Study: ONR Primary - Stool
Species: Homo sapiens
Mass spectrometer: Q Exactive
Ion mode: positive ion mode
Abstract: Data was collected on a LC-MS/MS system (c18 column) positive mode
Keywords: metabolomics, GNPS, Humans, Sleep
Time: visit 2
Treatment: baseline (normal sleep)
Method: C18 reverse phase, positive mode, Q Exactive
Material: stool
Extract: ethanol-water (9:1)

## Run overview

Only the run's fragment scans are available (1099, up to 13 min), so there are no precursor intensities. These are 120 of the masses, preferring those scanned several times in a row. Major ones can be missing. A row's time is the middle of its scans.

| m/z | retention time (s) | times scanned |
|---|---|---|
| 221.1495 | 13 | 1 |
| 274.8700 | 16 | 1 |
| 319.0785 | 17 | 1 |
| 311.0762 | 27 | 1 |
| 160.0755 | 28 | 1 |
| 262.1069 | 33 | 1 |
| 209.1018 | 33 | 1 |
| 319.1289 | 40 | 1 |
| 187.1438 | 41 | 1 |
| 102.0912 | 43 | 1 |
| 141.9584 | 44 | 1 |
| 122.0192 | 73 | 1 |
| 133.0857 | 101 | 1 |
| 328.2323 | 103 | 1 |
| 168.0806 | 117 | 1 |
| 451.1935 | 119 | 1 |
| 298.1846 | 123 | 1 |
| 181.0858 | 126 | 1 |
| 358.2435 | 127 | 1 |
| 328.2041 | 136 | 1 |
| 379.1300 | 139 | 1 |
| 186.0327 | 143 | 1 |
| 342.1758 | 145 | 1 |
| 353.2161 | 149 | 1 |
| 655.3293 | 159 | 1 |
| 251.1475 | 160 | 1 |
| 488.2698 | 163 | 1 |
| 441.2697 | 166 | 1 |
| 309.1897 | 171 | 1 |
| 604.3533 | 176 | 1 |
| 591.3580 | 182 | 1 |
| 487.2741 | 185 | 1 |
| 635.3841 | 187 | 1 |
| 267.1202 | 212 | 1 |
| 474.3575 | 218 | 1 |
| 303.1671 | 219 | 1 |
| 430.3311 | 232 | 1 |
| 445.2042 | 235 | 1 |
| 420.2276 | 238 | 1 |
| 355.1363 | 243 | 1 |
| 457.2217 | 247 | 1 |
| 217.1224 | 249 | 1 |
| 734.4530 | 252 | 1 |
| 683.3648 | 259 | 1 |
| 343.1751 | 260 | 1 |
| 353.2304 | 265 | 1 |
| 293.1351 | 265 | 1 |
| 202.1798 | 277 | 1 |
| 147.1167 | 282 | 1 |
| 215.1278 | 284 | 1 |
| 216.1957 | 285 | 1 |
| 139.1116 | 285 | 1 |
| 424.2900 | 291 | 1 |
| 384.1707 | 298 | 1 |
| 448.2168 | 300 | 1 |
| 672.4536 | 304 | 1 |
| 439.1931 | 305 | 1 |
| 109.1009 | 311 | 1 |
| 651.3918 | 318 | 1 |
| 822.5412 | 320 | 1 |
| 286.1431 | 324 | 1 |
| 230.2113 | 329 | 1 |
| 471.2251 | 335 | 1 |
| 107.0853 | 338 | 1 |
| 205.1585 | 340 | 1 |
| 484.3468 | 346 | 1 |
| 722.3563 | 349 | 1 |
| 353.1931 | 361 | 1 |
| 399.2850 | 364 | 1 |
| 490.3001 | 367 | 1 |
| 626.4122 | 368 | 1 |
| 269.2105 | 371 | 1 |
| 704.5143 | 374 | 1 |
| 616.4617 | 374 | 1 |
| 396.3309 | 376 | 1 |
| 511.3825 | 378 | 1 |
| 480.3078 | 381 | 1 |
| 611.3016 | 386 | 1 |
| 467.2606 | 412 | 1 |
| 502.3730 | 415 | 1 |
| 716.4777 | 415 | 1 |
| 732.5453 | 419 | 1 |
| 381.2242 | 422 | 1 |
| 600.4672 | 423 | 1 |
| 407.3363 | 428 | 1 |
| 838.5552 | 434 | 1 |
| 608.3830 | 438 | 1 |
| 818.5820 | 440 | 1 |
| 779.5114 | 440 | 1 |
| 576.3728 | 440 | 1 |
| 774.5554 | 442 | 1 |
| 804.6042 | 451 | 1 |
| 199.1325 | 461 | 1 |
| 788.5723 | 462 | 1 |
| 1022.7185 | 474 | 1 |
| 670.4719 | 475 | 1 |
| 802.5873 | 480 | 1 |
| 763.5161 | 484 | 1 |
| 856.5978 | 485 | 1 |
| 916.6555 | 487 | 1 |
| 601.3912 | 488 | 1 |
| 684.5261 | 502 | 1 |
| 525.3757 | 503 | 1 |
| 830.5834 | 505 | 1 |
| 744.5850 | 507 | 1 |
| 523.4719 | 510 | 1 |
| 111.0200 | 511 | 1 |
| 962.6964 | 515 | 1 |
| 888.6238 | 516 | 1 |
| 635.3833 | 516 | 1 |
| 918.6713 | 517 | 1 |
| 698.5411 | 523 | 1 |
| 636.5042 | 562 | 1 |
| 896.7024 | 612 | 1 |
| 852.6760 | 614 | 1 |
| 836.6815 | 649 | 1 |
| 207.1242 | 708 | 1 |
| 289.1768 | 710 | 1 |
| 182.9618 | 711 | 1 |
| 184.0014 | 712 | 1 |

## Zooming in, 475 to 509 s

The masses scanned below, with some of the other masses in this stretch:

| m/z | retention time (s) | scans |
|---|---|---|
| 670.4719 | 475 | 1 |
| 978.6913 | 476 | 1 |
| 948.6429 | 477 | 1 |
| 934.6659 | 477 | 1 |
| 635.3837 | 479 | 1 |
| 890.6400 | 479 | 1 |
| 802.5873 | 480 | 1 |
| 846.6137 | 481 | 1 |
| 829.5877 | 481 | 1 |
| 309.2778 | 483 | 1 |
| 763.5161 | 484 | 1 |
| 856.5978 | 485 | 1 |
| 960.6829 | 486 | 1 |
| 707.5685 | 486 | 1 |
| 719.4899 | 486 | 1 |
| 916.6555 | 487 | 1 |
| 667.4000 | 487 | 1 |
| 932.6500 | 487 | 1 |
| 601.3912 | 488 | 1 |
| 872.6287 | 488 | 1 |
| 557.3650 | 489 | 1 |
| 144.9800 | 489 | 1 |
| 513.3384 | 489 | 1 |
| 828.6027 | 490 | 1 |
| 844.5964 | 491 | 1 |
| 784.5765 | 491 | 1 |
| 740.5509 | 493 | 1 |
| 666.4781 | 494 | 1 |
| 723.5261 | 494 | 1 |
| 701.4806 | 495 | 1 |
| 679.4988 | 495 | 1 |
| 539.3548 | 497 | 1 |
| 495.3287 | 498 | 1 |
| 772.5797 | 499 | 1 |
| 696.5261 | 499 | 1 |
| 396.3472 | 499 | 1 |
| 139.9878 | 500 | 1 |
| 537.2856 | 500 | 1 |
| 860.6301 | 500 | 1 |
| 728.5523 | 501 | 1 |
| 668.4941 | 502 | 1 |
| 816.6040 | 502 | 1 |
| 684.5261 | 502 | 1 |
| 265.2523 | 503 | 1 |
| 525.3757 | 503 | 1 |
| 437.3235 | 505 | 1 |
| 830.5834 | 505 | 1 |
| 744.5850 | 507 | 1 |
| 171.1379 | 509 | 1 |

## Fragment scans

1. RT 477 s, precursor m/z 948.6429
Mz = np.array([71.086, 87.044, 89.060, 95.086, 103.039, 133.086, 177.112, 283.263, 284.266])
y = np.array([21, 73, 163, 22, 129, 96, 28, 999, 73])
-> Fragments with one fitting formula: 103.039 C4H7O3+, 89.060 C4H9O2+, 87.044 C4H7O2+. Possible markers: 89.060 (polyethylene glycol unit).

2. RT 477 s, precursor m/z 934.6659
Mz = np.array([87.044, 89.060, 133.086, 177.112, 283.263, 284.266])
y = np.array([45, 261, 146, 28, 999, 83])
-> [M+NH4]+ of C46H92O17; probably CCCCCCCCCCCCCCCC(=O)OCCOCCOCCOCCOCCOCCOCCOCCOCCOCCOCCOCCOCCOCCOCCO or a near isomer. Likely class: Fatty Acyls.

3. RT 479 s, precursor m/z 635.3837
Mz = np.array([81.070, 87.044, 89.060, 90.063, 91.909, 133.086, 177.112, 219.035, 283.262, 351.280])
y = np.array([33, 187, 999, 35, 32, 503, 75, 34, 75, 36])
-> Fragment formulas: 283.262 C18H35O2+, 177.112 C8H17O4+, 89.060 C4H9O2+, 87.044 C4H7O2+. [M+H]+ of C28H58O15; probably HO-PEG14-OH, OCCOCCOCCOCCOCCOCCOCCOCCOCCOCCOCCOCCOCCOCCO or a near isomer. Likely class: Organooxygen compounds.
Structure candidates for C28H58O15 [M+H]+, most likely first:
- HO-PEG14-OH, OCCOCCOCCOCCOCCOCCOCCOCCOCCOCCOCCOCCOCCOCCO 41%
- other 59%

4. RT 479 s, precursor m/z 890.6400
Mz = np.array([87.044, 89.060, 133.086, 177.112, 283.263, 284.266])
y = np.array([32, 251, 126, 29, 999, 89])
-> Peaks explained: 283.263 C18H35O2+, 89.060 C4H9O2+. [M+NH4]+ of C44H88O16; probably CCCCCCCCCCCCCCCC(=O)OCCOCCOCCOCCOCCOCCOCCOCCOCCOCCOCCOCCOCCOCCO or a near isomer.

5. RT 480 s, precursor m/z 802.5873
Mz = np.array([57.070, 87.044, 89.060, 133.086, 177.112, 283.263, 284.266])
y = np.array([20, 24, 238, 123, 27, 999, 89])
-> Assigned ions: 283.263 C18H35O2+, 89.060 C4H9O2+. [M+NH4]+ of C40H80O14; probably CCCCCCCCCCCCCCCC(=O)OCCOCCOCCOCCOCCOCCOCCOCCOCCOCCOCCOCCO or a near isomer. Likely class: Fatty Acyls.

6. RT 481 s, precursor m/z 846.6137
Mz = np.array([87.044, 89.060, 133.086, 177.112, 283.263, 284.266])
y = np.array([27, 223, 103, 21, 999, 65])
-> Assigned ions: 283.263 C18H35O2+, 89.060 C4H9O2+. [M+NH4]+ of C42H84O15; probably CCCCCCCCCCCCCCCC(=O)OCCOCCOCCOCCOCCOCCOCCOCCOCCOCCOCCOCCOCCO or a near isomer.

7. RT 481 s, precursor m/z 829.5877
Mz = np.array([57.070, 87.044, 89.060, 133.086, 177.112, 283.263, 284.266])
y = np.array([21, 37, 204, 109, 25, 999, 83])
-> Appears at about the same time as scan 6, and together they fit one molecule, C42H84O15, as [M+NH4]+ there and [M+H]+ here. Assigned product ions: 283.263 C18H35O2+, 89.060 C4H9O2+. Tentatively CCCCCCCCCCCCCCCC(=O)OCCOCCOCCOCCOCCOCCOCCOCCOCCOCCOCCOCCOCCO or a related isomer (C42H84O15, [M+H]+).

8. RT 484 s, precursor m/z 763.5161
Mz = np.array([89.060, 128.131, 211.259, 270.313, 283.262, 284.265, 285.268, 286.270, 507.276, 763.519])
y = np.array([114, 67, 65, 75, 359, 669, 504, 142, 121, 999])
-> Best ion formula, uncertain: C38H76NaO13+. Another ion of the same compound would help confirm this.

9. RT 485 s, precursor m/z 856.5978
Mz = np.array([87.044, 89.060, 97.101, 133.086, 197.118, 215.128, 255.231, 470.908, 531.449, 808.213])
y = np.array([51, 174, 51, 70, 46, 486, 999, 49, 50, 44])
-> Ion C43H86NO15+, likely [M+NH4]+ of C43H82O15; structure open.
Structure candidates for C43H82O15 [M+NH4]+, most likely first:
- CCCCCCCCCCCCCC(=O)OCCOCCOCCOCCOCCOCCOCCOCCOCCOCCOC(=O)CCCCCCCC(=O)O (in silico) 13%
- other 87%

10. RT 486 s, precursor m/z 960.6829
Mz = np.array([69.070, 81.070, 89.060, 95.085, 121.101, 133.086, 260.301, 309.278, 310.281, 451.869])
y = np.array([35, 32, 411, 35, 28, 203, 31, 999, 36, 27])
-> Fragments with one fitting formula: 89.060 C4H9O2+. Possible markers: 89.060 (polyethylene glycol unit).

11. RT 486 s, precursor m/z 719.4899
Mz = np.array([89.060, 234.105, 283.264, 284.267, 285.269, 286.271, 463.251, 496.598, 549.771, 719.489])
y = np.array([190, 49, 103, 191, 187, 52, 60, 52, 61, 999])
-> Fragments: 463.251 C20H40NaO10+, 283.264 C18H35O2+, 89.060 C4H9O2+. Best ion formula, uncertain: C36H72NaO12+.

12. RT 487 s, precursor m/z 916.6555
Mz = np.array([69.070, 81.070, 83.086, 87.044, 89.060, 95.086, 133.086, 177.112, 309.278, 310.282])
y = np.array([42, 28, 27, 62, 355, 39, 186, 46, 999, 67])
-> Fragments: 309.278 C20H37O2+, 89.060 C4H9O2+, 87.044 C4H7O2+. [M+NH4]+ of C46H90O16; probably CCCCCCCCC=CCCCCCCCC(=O)OCCOCCOCCOCCOCCOCCOCCOCCOCCOCCOCCOCCOCCOCCO or a near isomer.

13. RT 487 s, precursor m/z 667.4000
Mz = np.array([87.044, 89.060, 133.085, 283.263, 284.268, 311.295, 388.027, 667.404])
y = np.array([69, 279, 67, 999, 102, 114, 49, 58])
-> Fragments with one fitting formula: 89.060 C4H9O2+, 87.044 C4H7O2+. Possible markers: 89.060 (polyethylene glycol unit).

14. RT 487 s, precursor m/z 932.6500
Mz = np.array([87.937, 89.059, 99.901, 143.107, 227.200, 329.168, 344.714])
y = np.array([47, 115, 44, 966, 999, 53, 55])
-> Fragments with one fitting formula: 143.107 C8H15O2+, 89.059 C4H9O2+.

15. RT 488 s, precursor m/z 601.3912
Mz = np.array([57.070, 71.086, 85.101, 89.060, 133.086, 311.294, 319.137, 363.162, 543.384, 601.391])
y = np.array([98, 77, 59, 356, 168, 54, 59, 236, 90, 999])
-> Assigned ions: 363.162 C14H28NaO9+, 89.060 C4H9O2+. [M+Na]+ of C30H58O10; probably CCCCCCCCCCCCCCCC(=O)OCCOCCOCCOCCOCCOCCOCC(=O)O or a near isomer.

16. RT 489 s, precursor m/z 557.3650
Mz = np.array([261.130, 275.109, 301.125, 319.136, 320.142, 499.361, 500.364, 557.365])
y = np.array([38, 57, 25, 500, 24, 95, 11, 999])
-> Fragments: 499.361 C26H52NaO7+, 319.136 C12H24NaO8+. [M+Na]+ of C28H54O9; probably CCCCCCCCCCCCCCCC(=O)OCCOCCOCCOCCOCCOCC(=O)O or a near isomer.

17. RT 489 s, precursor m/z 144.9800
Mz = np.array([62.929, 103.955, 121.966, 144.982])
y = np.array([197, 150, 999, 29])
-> Reads as inorganic or metal-containing ion. A better scan would help confirm this.

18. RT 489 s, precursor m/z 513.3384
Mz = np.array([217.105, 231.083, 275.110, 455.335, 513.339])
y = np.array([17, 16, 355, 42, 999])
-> Assigned product ions: 455.335 C24H48NaO6+, 275.110 C10H20NaO7+, 231.083 C8H16NaO6+, 217.105 C8H18NaO5+. [M+Na]+ of C26H50O8; probably CCCCCCCCCCCCCCCC(=O)OCCOCCOCCOCCOCC(=O)O or a near isomer.

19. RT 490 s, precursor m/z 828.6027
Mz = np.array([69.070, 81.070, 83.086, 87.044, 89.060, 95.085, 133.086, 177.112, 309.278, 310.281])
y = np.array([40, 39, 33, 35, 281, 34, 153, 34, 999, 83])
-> Assigned ions: 309.278 C20H37O2+, 89.060 C4H9O2+. Tentatively CCCCCCCCC=CCCCCCCCC(=O)OCCOCCOCCOCCOCCOCCOCCOCCOCCOCCOCCOCCO or a related isomer (C42H82O14, [M+NH4]+).

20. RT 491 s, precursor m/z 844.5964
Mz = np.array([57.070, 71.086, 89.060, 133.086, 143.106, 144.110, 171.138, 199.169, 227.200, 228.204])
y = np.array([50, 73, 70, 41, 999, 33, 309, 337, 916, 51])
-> Fragment formulas: 227.200 C14H27O2+, 199.169 C12H23O2+, 143.106 C8H15O2+. Tentatively CCCCCCCCCCCC(=O)OCCOCCOCCOCCOCCOCCOCCOCCOCCOCCOCCOCCOC(=O)CCCCC or a related isomer (C42H82O15, [M+NH4]+).

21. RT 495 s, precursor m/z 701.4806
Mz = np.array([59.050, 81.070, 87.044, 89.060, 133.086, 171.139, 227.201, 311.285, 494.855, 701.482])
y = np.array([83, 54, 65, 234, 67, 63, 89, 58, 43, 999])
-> Tentatively CCCCCCCCC=CCCCCCCCC(=O)OCCOCCOCCOCCOCCOCCOCCOCCOCCO or a related isomer (C36H70O11, [M+Na]+). Another ion of the same compound would help confirm this.

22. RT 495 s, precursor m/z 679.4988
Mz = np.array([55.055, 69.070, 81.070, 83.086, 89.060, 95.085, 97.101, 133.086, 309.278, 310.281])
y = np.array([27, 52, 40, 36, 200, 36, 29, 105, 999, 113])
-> Appears at about the same time as scan 21, and the two masses fit one molecule, C36H70O11, as [M+Na]+ there and [M+H]+ here. Fragments: 309.278 C20H37O2+, 89.060 C4H9O2+, 69.070 C5H9+. Tentatively CCCCCCCCC=CCCCCCCCC(=O)OCCOCCOCCOCCOCCOCCOCCOCCOCCO or a related isomer (C36H70O11, [M+H]+). Likely class: Fatty Acyls.

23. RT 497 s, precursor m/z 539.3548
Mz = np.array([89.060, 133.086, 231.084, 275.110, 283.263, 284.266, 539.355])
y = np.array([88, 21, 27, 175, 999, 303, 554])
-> Assigned product ions: 283.263 C18H35O2+, 275.110 C10H20NaO7+. Ion C28H52NaO8+, likely [M+Na]+ of C28H52O8; structure open.
Structure candidates for C28H52O8 [M+Na]+, most likely first:
- CCCCCCCCC=CCCCCCCCC(=O)OCCOCCOCCOCCOCC(=O)O (in silico) 19%
- other 81%

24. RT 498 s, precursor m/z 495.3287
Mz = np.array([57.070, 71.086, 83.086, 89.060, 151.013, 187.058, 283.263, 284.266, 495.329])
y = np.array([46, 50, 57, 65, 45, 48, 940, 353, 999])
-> Assigned product ions: 283.263 C18H35O2+, 83.086 C6H11+. Ion C26H48NaO7+, likely [M+Na]+ of C26H48O7; structure open.

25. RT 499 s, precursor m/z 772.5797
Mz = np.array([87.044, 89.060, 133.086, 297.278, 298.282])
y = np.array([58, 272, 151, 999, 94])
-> Fragment formulas: 297.278 C19H37O2+, 89.060 C4H9O2+, 87.044 C4H7O2+. Ion C39H82NO13+, likely [M+NH4]+ of C39H78O13; structure open.
Structure candidates for C39H78O13 [M+NH4]+, most likely first:
- CCCCCCCCCCCCCCCCC(=O)OCCOCCOCCOCCOCCOCCOCCOCCOCCOCCOCCO (in silico) 19%
- other 81%

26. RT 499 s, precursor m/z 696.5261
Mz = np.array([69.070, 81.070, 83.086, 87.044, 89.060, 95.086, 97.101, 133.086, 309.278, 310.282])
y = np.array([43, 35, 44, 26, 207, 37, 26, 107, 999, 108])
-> Appears at about the same time as scan 21, and together they fit one molecule, C36H70O11, as [M+Na]+ there and [M+NH4]+ here. Peaks explained: 309.278 C20H37O2+, 89.060 C4H9O2+, 83.086 C6H11+. Tentatively CCCCCCCCC=CCCCCCCCC(=O)OCCOCCOCCOCCOCCOCCOCCOCCOCCO or a related isomer (C36H70O11, [M+NH4]+).

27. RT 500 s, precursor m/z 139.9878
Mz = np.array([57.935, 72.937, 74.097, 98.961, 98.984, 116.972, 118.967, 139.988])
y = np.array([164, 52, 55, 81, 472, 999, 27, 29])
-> Reads as inorganic or metal-containing ion.

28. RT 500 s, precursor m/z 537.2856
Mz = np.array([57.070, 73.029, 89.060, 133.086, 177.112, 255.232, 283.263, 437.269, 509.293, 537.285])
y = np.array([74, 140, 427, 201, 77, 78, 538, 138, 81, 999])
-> Neutral losses: CO to 509.293. Fragments with one fitting formula: 89.060 C4H9O2+, 73.029 C3H5O2+, 57.070 C4H9+. Possible markers: 89.060 (polyethylene glycol unit). Tentative formulas, best first: C32H41O7+ 0.17.

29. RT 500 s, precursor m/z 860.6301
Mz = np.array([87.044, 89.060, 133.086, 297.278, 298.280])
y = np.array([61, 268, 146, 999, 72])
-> Peaks explained: 297.278 C19H37O2+, 89.060 C4H9O2+. Ion C43H90NO15+, likely [M+NH4]+ of C43H86O15; structure open.
Structure candidates for C43H86O15 [M+NH4]+, most likely first:
- CCCCCCCCCCCCCCCCC(=O)OCCOCCOCCOCCOCCOCCOCCOCCOCCOCCOCCOCCOCCO (in silico) 18%
- other 82%

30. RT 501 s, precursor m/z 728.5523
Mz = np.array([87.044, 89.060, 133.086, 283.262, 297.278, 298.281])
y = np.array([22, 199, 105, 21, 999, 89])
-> Fragment formulas: 297.278 C19H37O2+, 89.060 C4H9O2+. Ion C37H78NO12+, likely [M+NH4]+ of C37H74O12; structure open.
Structure candidates for C37H74O12 [M+NH4]+, most likely first:
- CCCCCCCCCCCCCCCCC(=O)OCCOCCOCCOCCOCCOCCOCCOCCOCCOCCO (in silico) 19%
- other 81%

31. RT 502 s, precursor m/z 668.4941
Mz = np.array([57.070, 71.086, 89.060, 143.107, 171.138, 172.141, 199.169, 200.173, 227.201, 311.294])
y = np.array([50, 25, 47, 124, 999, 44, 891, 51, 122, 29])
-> Fragments: 199.169 C12H23O2+, 171.138 C10H19O2+. [M+NH4]+ of C34H66O11; best candidate, uncertain: CCCCCCCCCC(=O)OCCOCCOCCOCCOCCOCCOCCOCCOC(=O)CCCCCCC.
Structure candidates for C34H66O11 [M+NH4]+, most likely first:
- CCCCCCCCCC(=O)OCCOCCOCCOCCOCCOCCOCCOCCOC(=O)CCCCCCC 52%
- CCCCCCCCCC(=O)OCCOCCOCCOCCOCCOCCOCCOCCOC(=O)C(CC)CCCC 18%
- other 30%

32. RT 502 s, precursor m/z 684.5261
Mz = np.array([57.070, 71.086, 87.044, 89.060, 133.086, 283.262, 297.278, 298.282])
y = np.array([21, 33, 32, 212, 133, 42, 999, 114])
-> Fragments with one fitting formula: 89.060 C4H9O2+. Possible markers: 89.060 (polyethylene glycol unit). Tentative formulas, best first: C35H74NO11+ 0.15.

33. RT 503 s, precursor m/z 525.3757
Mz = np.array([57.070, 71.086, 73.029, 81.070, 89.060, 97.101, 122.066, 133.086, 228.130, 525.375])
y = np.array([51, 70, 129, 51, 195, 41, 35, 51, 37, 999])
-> Fragments with one fitting formula: 89.060 C4H9O2+, 81.070 C6H9+, 73.029 C3H5O2+, 71.086 C5H11+, 57.070 C4H9+. Possible markers: 89.060 (polyethylene glycol unit). Tentative formulas, best first: C28H54NaO7+ 0.47.

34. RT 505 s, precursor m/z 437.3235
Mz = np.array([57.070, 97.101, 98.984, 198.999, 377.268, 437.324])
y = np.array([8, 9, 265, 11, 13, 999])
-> Ion C24H46NaO5+, likely [M+Na]+ of C24H46O5; structure open. Another ion of the same compound would help confirm this.

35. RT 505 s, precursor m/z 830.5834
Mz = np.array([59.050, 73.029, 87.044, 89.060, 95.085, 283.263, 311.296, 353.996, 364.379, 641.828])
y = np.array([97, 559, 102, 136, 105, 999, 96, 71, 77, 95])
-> Fragments with one fitting formula: 95.085 C7H11+, 89.060 C4H9O2+, 87.044 C4H7O2+, 73.029 C3H5O2+, 59.050 C3H7O+.

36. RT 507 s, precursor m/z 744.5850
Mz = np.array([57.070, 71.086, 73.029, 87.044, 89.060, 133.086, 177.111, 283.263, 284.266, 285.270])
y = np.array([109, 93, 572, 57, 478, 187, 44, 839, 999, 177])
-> Fragments: 283.263 C18H35O2+, 89.060 C4H9O2+, 73.029 C3H5O2+. Best ion formula, uncertain: C38H82NO12+.

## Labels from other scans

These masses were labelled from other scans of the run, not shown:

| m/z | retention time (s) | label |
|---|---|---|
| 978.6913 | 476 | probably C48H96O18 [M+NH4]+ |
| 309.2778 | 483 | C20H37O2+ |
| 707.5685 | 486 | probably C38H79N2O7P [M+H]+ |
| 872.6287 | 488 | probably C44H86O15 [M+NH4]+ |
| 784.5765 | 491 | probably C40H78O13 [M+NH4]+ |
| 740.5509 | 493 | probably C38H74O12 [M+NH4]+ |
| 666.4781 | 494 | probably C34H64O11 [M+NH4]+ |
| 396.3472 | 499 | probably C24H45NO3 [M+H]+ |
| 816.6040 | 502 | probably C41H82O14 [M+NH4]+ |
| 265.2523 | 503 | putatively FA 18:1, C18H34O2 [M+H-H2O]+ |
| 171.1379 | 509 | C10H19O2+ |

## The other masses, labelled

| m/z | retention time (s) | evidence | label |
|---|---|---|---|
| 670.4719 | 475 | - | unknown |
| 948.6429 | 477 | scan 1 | unknown |
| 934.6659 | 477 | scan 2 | likely CCCCCCCCCCCCCCCC(=O)OCCOCCOCCOCCOCCOCCOCCOCCOCCOCCOCCOCCOCCOCCOCCO or an isomer, C46H92O17 [M+NH4]+, usually a lab contaminant |
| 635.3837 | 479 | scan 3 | likely HO-PEG14-OH or an isomer, C28H58O15 [M+H]+, usually a lab contaminant |
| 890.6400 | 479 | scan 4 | likely CCCCCCCCCCCCCCCC(=O)OCCOCCOCCOCCOCCOCCOCCOCCOCCOCCOCCOCCOCCOCCO or an isomer, C44H88O16 [M+NH4]+, usually a lab contaminant |
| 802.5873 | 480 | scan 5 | likely CCCCCCCCCCCCCCCC(=O)OCCOCCOCCOCCOCCOCCOCCOCCOCCOCCOCCOCCO or an isomer, C40H80O14 [M+NH4]+, usually a lab contaminant |
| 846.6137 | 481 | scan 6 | likely CCCCCCCCCCCCCCCC(=O)OCCOCCOCCOCCOCCOCCOCCOCCOCCOCCOCCOCCOCCO or an isomer, C42H84O15 [M+NH4]+, usually a lab contaminant |
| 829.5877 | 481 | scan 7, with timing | probably [M+H]+ of the molecule that gives 846.6137 (C42H84O15), usually a lab contaminant |
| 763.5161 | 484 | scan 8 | tentatively C38H76NaO13+ |
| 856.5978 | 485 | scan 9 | probably C43H82O15 [M+NH4]+ |
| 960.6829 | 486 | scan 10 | unknown |
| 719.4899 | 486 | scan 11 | tentatively C36H72NaO12+ |
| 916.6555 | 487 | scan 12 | likely CCCCCCCCC=CCCCCCCCC(=O)OCCOCCOCCOCCOCCOCCOCCOCCOCCOCCOCCOCCOCCOCCO or an isomer, C46H90O16 [M+NH4]+, usually a lab contaminant |
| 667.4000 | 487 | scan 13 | unknown |
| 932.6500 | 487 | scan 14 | unknown |
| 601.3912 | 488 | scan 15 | likely CCCCCCCCCCCCCCCC(=O)OCCOCCOCCOCCOCCOCCOCC(=O)O or an isomer, C30H58O10 [M+Na]+, usually a lab contaminant |
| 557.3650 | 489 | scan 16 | likely CCCCCCCCCCCCCCCC(=O)OCCOCCOCCOCCOCCOCC(=O)O or an isomer, C28H54O9 [M+Na]+, usually a lab contaminant |
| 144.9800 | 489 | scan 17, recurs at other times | probably an inorganic or metal-containing ion (perhaps background, or a peak's tail) |
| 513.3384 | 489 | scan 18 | likely CCCCCCCCCCCCCCCC(=O)OCCOCCOCCOCCOCC(=O)O or an isomer, C26H50O8 [M+Na]+, usually a lab contaminant |
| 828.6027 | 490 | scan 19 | tentatively CCCCCCCCC=CCCCCCCCC(=O)OCCOCCOCCOCCOCCOCCOCCOCCOCCOCCOCCOCCO or an isomer, C42H82O14 [M+NH4]+, usually a lab contaminant |
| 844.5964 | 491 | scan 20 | tentatively CCCCCCCCCCCC(=O)OCCOCCOCCOCCOCCOCCOCCOCCOCCOCCOCCOCCOC(=O)CCCCC or an isomer, C42H82O15 [M+NH4]+, usually a lab contaminant |
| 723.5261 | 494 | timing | probably [M+H]+ of the molecule that gives 740.5509 (C38H74O12) |
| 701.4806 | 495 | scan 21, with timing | probably [M+Na]+ of the molecule that gives 679.4988 (C36H70O11), usually a lab contaminant |
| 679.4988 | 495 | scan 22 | tentatively CCCCCCCCC=CCCCCCCCC(=O)OCCOCCOCCOCCOCCOCCOCCOCCOCCO or an isomer, C36H70O11 [M+H]+, usually a lab contaminant |
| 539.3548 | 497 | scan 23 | probably C28H52O8 [M+Na]+ |
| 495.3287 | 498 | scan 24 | probably C26H48O7 [M+Na]+ |
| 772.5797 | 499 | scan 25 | probably C39H78O13 [M+NH4]+ |
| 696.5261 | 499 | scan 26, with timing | probably [M+NH4]+ of the molecule that gives 679.4988 (C36H70O11), usually a lab contaminant |
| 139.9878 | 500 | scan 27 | probably an inorganic or metal-containing ion |
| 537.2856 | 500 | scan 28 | unknown |
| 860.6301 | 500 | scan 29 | probably C43H86O15 [M+NH4]+ |
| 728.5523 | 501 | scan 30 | probably C37H74O12 [M+NH4]+ |
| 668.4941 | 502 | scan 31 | tentatively CCCCCCCCCC(=O)OCCOCCOCCOCCOCCOCCOCCOCCOC(=O)CCCCCCC, C34H66O11 [M+NH4]+, usually a lab contaminant |
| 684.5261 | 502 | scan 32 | unknown |
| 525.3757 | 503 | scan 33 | unknown |
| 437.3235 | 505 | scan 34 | probably C24H46O5 [M+Na]+ |
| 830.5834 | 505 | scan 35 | unknown |
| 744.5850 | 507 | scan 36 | tentatively C38H82NO12+ |

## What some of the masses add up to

- At 481 s, 2 masses probably come from one molecule, likely CCCCCCCCCCCCCCCC(=O)OCCOCCOCCOCCOCCOCCOCCOCCOCCOCCOCCOCCOCCO or an isomer (C42H84O15), usually a lab contaminant: 846.6137 [M+NH4]+ and 829.5877 [M+H]+.
- At 493 s, 2 masses probably come from one molecule, C38H74O12: 740.5509 [M+NH4]+ and 723.5261 [M+H]+.
- At 495 s, 3 masses probably come from one molecule, tentatively CCCCCCCCC=CCCCCCCCC(=O)OCCOCCOCCOCCOCCOCCOCCOCCOCCO or an isomer (C36H70O11), usually a lab contaminant: 679.4988 [M+H]+, 701.4806 [M+Na]+ and 696.5261 [M+NH4]+.